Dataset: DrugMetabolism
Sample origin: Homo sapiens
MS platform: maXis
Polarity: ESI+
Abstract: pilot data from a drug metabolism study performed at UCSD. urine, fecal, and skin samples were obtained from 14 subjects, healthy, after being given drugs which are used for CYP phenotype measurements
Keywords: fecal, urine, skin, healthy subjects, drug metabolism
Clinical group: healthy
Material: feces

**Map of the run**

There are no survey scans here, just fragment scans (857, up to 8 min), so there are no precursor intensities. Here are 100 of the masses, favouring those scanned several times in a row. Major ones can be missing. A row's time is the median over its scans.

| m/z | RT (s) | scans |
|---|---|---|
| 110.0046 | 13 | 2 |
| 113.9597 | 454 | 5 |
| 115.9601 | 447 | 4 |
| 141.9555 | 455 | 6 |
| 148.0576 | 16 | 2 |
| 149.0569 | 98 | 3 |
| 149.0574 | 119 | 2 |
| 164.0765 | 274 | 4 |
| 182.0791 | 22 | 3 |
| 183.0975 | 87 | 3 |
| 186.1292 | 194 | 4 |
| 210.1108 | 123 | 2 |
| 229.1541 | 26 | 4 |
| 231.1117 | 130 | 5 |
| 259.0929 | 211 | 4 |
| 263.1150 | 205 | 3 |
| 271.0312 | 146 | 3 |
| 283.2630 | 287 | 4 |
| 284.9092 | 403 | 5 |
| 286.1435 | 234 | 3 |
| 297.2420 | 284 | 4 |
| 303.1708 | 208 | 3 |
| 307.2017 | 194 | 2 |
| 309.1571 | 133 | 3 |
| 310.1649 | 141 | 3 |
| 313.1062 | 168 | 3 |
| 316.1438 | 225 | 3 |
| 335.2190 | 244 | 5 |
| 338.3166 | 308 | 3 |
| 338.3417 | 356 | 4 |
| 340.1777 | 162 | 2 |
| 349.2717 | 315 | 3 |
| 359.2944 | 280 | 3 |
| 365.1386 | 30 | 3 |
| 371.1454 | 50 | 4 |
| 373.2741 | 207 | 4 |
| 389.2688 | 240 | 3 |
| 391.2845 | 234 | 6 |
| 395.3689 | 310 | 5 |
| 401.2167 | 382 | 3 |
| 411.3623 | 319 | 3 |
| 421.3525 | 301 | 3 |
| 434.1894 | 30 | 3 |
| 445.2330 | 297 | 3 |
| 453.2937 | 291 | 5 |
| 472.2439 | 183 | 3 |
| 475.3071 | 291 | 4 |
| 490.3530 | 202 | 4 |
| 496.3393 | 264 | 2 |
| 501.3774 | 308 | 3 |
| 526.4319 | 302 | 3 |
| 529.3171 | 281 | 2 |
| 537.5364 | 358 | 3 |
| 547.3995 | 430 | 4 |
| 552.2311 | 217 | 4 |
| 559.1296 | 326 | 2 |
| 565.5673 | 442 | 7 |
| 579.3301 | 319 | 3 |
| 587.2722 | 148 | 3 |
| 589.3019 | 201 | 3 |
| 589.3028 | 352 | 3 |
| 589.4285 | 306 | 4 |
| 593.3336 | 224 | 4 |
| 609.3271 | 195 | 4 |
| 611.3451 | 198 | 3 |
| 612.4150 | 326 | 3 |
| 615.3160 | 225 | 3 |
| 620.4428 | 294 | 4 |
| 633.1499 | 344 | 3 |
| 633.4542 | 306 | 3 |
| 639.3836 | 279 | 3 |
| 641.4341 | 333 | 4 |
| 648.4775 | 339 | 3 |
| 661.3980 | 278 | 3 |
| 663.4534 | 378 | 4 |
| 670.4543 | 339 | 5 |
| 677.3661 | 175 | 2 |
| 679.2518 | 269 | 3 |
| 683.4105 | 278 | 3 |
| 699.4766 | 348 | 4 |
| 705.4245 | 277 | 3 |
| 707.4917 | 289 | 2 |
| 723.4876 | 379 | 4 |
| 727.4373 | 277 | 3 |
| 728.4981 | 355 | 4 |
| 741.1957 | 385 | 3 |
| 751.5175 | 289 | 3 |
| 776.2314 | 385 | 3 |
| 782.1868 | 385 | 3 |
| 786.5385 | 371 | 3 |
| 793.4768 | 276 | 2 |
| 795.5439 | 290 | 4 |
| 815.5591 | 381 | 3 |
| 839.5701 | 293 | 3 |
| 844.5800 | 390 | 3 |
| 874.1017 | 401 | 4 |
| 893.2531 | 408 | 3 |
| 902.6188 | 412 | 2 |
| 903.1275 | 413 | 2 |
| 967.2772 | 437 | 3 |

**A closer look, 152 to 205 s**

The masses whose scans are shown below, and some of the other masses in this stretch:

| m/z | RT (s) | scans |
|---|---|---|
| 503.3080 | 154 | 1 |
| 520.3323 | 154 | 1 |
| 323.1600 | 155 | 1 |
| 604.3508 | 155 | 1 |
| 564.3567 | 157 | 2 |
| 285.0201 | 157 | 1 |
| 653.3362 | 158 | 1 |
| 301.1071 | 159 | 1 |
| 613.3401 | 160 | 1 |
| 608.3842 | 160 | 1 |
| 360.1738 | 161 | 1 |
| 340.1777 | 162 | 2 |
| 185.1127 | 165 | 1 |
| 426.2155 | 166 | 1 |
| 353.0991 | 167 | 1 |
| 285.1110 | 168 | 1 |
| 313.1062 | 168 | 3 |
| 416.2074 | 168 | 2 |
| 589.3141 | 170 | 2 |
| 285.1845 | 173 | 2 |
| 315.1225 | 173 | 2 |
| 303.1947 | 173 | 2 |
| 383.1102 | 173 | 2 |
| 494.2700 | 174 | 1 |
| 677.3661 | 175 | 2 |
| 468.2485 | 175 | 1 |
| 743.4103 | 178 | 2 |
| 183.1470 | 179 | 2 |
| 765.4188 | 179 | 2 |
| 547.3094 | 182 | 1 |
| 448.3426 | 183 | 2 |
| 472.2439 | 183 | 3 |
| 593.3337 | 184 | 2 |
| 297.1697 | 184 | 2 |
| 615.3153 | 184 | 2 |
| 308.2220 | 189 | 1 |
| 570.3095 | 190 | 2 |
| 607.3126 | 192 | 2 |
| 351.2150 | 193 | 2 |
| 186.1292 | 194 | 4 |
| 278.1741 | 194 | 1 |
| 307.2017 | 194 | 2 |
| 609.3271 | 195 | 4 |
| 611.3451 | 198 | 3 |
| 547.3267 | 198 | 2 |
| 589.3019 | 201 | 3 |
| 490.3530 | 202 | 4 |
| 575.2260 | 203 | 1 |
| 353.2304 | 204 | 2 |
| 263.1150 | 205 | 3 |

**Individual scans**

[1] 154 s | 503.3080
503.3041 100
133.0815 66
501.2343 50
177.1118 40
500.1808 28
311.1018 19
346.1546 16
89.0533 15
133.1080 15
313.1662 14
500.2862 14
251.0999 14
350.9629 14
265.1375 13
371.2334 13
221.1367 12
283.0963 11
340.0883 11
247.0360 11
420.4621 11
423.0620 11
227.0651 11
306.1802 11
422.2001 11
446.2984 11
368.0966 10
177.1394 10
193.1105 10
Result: The ion is C22H47O12+. This scan alone may not settle the call. Some main peaks are unassigned, so the spectrum may be mixed.

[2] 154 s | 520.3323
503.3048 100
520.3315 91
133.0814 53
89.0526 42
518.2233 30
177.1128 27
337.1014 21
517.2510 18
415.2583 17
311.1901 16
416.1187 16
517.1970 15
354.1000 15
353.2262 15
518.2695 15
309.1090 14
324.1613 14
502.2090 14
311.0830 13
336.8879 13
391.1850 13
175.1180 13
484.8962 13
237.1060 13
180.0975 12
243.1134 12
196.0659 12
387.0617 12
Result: Best ion formula, uncertain: C22H50NO12+. This scan alone may not settle the call.

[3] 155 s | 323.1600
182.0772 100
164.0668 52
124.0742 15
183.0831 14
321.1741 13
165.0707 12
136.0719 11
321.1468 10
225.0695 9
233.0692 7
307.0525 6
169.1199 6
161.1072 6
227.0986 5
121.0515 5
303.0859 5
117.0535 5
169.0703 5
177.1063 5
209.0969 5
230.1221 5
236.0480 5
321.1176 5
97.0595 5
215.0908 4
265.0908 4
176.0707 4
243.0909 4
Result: Best ion formula, uncertain: C16H23N2O5+. This spectrum alone may not be enough to confirm it. Some main peaks are unassigned, so the spectrum may be mixed.

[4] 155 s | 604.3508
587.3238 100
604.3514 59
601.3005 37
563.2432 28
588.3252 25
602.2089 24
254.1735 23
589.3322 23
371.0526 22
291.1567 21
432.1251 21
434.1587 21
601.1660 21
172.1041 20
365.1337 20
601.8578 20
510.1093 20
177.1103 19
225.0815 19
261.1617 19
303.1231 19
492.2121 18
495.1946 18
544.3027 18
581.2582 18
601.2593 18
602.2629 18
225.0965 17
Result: The ion is C26H54NO14+. This scan alone may not settle the call.

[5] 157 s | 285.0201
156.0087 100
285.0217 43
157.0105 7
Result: Tentatively Sulfachloropyridazine, Nc1ccc(S(=O)(=O)Nc2ccc(Cl)nn2)cc1 (C10H9ClN4O2S, [M+H]+). Confidence 0.61.
Ranked candidates for C10H9ClN4O2S [M+H]+:
0.61 Sulfachloropyridazine, Nc1ccc(S(=O)(=O)Nc2ccc(Cl)nn2)cc1
0.39 not listed

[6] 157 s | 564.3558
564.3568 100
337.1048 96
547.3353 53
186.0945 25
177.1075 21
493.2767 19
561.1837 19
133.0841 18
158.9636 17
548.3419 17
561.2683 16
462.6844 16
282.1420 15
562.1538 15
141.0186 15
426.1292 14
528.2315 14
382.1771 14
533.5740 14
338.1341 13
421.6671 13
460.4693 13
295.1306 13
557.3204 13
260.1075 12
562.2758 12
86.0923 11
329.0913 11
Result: Best ion formula, uncertain: C24H54NO13+. This scan alone may not settle the call. Some main peaks are unassigned, so the spectrum may be mixed.

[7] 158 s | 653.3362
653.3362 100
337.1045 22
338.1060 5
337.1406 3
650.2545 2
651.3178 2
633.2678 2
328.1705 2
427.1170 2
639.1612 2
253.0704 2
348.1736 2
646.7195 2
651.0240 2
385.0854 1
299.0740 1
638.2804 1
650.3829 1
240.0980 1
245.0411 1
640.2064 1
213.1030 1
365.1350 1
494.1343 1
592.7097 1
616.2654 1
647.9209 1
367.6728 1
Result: Best ion formula, uncertain: C28H54NaO15+. This ion alone may not settle the call. Confidence 0.68.
Peaks:
653.3362: C28H54NaO15+ (precursor)
253.0704: C12H13O6+

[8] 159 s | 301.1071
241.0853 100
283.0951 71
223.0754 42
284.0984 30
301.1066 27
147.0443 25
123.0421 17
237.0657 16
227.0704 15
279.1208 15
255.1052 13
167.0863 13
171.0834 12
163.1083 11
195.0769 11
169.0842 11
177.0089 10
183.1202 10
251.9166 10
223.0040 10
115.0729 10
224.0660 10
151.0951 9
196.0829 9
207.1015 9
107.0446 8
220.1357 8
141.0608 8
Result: The ion is C17H17O5+. Confidence 0.95.
Ranked candidates for C17H16O5 [M+H]+:
0.10 Cc1coc2c(C)c3oc(=O)c(CCC(=O)O)c(C)c3cc12
0.05 Cc1oc2cc3oc(=O)c(CCC(=O)O)c(C)c3cc2c1C
0.85 not listed
Peaks:
301.1066: C17H17O5+ (precursor)
283.0951: C17H15O4+ (loss of H2O)
241.0853: C15H13O3+ (loss of C2H4O2)
227.0704: C14H11O3+ (loss of C3H6O2)
223.0754: C15H11O2+ (loss of C2H6O3)
169.0842: C9H13O3+ (loss of C8H4O2)
167.0863: C13H11+ (loss of C4H6O5)
147.0443: C9H7O2+ (loss of C8H10O3)
123.0421: C7H7O2+ (loss of C10H10O3)

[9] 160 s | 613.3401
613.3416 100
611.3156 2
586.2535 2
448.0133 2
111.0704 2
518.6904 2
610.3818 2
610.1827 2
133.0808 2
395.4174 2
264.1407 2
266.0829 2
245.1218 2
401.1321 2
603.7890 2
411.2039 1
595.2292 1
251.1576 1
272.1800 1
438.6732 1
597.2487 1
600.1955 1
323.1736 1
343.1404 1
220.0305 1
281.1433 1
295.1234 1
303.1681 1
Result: The ion is C26H54NaO14+. This ion alone may not settle the call.

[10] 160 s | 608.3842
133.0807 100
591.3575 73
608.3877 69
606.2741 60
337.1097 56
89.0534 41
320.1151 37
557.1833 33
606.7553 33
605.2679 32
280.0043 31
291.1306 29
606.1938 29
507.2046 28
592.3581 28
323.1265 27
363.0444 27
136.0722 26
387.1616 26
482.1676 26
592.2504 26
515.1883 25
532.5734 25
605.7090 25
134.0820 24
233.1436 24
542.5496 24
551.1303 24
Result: Best ion formula, uncertain: C26H58NO14+. This scan alone may not settle the call. Some main peaks are unassigned, so the spectrum may be mixed.

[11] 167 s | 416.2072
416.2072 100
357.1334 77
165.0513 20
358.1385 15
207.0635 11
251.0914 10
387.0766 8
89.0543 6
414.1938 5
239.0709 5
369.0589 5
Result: Precursor loses C3H9N to 357.1334. No formula scored well. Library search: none.

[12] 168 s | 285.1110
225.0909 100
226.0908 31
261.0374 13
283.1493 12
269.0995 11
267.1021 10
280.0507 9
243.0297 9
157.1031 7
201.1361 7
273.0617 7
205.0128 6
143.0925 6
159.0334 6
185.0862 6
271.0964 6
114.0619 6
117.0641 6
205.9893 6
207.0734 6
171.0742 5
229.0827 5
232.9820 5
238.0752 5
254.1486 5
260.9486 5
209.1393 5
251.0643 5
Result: Best ion formula, uncertain: C17H17O4+. This scan alone may not settle the call. Confidence 0.76.
Peaks:
271.0964: C16H15O4+ (loss of CH2)
267.1021: C17H15O3+ (loss of H2O)
229.0827: C14H13O3+ (loss of C3H4O)
225.0909: C15H13O2+ (loss of C2H4O2)

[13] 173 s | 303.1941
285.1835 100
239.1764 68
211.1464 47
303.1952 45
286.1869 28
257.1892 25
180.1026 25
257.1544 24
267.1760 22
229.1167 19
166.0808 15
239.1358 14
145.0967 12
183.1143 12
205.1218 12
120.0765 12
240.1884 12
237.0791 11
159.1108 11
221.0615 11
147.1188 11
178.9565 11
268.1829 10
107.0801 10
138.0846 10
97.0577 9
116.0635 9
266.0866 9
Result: The ion is C19H27O3+. Confidence 0.95.
Peaks:
303.1952: C19H27O3+ (precursor)
285.1835: C19H25O2+ (loss of H2O)
267.1760: C19H23O+ (loss of 2 H2O)
257.1892: C18H25O+ (loss of CH2O2)
257.1544: C17H21O2+ (loss of C2H6O)
239.1764: C18H23+ (loss of CH2O2 + H2O)
211.1464: C16H19+ (loss of C3H8O3)
205.1218: C13H17O2+ (loss of C6H10O)
183.1143: C14H15+ (loss of C5H12O3)

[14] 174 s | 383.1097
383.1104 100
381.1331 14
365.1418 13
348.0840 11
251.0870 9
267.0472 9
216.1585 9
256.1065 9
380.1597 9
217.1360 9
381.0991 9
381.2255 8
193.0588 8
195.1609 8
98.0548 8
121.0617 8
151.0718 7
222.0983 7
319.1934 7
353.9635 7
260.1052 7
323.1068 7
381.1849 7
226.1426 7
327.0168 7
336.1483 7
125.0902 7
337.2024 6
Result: Best ion formula, uncertain: C19H20NaO7+. This ion alone may not settle the call.

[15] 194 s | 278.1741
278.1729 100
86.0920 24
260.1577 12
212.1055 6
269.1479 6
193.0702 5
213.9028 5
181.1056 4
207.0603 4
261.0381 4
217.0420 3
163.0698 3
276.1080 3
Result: The ion is C16H24NO3+. This scan alone may not settle the call.

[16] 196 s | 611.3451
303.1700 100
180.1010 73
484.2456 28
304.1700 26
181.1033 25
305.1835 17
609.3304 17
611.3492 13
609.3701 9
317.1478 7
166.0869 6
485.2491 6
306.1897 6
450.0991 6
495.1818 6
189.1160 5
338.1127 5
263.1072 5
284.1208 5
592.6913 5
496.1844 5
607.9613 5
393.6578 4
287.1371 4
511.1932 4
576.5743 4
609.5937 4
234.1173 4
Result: Ion C33H47N4O7+, likely [M+H]+ of C33H46N4O7; structure open. This scan alone may not settle the call. Confidence 0.78.
Peaks:
338.1127: C18H16N3O4+
317.1478: C17H21N2O4+
304.1700: C21H22NO+
287.1371: C16H19N2O3+
284.1208: C12H18N3O5+
263.1072: C18H15O2+
180.1010: C10H14NO2+
166.0869: C9H12NO2+

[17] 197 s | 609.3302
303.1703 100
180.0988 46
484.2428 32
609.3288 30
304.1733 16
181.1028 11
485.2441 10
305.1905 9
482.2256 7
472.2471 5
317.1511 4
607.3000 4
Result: Ion C33H45N4O7+, likely [M+H]+ of C33H44N4O7; structure open. Confidence 0.78. Likely class: Tetrapyrroles and derivatives. This scan alone may not settle the call.
Ranked candidates for C33H44N4O7 [M+H]+:
0.22 CCC1=C(C)C(Cc2[nH]c(Cc3[nH]c(CC4NC(=O)C(C)=C4CCO)c(C)c3CCC(=O)O)c(CCC(=O)O)c2C)NC1=O
0.03 CC=C1C(=O)NC(Cc2[nH]c(Cc3[nH]c(=CC4NC(=O)C(C)C4CC)c(=CO)c3CCC(=O)O)c(CCC(=O)O)c2C)C1C
0.03 CCC1C(=O)NC(Cc2[nH]c(Cc3[nH]c(C=C4NC(=O)C(C)C4CC)c(C)c3CCC(=O)O)c(CCC(=O)O)c2C)C1=CO
0.72 not listed
Peaks:
609.3288: C33H45N4O7+ (precursor)
305.1905: C22H25O+

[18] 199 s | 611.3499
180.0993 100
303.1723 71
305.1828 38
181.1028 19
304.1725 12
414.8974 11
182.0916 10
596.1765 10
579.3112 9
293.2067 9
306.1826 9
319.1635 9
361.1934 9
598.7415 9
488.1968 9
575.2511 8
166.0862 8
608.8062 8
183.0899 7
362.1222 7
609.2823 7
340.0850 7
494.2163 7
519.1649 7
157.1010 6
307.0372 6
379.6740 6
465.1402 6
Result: Best ion formula, uncertain: C33H47N4O7+. This scan alone may not settle the call. Confidence 0.52.
Peaks:
579.3112: C32H43N4O6+ (loss of CH4O)
494.2163: C28H32NO7+ (loss of C5H15N3)
362.1222: C18H20NO7+
361.1934: C16H29N2O7+
319.1635: C17H23N2O4+
304.1725: C14H26NO6+
303.1723: C22H23O+
183.0899: C12H11N2+
182.0916: C8H12N3O2+
166.0862: C9H12NO2+
157.1010: C12H13+

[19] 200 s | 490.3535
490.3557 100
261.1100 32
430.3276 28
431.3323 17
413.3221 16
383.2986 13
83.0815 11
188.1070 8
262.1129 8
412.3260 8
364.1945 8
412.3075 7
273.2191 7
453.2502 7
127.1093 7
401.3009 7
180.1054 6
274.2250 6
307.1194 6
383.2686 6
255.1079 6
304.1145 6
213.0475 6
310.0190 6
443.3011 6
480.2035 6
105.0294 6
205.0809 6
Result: Best ion formula, uncertain: C29H48NO5+. This scan alone may not settle the call.

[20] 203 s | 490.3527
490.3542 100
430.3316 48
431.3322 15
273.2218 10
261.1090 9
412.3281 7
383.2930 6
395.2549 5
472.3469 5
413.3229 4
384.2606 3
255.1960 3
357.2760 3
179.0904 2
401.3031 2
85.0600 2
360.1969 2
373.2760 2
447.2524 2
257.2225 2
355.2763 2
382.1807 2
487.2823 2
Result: Best ion formula, uncertain: C29H48NO5+. Confidence 0.65.
Peaks:
490.3542: C29H48NO5+ (precursor)
430.3316: C27H44NO3+ (loss of C2H4O2)
413.3229: C24H45O5+ (loss of C5H3N)
401.3031: C26H41O3+ (loss of C3H7NO2)
395.2549: C26H35O3+
383.2930: C26H39O2+ (loss of C3H9NO3)
357.2760: C24H37O2+ (loss of C5H11NO3)
273.2218: C19H29O+
261.1090: C15H17O4+
257.2225: C19H29+
255.1960: C15H27O3+
179.0904: C7H15O5+

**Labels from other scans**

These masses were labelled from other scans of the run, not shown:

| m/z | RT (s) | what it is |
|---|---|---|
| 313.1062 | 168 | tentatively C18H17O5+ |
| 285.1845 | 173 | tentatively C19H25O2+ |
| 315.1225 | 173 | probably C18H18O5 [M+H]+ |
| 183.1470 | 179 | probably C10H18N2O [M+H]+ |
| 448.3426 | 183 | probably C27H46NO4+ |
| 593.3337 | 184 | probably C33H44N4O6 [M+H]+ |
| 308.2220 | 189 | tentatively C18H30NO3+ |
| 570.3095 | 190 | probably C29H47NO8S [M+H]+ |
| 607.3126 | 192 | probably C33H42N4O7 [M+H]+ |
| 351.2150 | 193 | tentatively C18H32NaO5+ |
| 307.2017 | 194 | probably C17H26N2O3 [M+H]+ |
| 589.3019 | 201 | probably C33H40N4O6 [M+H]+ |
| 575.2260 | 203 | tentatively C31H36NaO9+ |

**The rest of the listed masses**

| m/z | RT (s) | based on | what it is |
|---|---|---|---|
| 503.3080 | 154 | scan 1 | probably C22H47O12+ (the spectrum may be mixed) |
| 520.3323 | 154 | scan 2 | tentatively C22H50NO12+, in a PEG-type series, so probably a contaminant |
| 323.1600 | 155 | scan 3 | tentatively C16H23N2O5+ (the spectrum may be mixed) |
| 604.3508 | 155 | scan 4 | probably C26H54NO14+ |
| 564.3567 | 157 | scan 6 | tentatively C24H54NO13+ (the spectrum may be mixed), in a PEG-type series, so probably a contaminant |
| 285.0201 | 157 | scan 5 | tentatively Sulfachloropyridazine, C10H9ClN4O2S [M+H]+, often an added standard |
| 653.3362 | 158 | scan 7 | tentatively C28H54NaO15+ |
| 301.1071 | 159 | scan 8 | C17H17O5+ |
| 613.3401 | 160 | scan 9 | probably C26H54NaO14+ |
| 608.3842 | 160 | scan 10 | tentatively C26H58NO14+ (the spectrum may be mixed), in a PEG-type series, so probably a contaminant |
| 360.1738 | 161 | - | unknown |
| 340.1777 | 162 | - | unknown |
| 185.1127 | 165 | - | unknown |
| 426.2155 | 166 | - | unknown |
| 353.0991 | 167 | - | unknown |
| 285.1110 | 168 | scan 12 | tentatively C17H17O4+ |
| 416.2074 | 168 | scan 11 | unknown |
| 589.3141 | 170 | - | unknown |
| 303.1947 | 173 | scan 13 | C19H27O3+ |
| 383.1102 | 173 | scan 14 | tentatively C19H20NaO7+ |
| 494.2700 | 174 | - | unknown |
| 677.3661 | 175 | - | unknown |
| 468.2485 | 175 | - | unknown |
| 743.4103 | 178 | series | probably a PEG-type polymer or detergent, in a series 44.026 Da apart in neutral mass |
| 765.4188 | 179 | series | probably a PEG-type polymer or detergent, in a series 44.026 Da apart in neutral mass |
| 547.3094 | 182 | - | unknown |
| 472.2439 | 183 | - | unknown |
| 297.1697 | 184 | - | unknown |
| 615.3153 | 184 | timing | probably [M+Na]+ of the molecule that gives 593.3337 (C33H44N4O6) |
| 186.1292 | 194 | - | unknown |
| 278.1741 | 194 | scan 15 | probably C16H24NO3+ |
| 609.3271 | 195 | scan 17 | probably C33H44N4O7 [M+H]+ |
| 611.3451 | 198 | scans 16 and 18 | probably C33H46N4O7 [M+H]+ |
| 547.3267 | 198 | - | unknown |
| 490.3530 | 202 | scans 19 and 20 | tentatively C29H48NO5+ |
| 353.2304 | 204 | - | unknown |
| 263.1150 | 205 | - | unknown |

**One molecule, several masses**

- At 184 s, 2 masses probably come from one molecule, C33H44N4O6: 593.3337 [M+H]+ and 615.3153 [M+Na]+.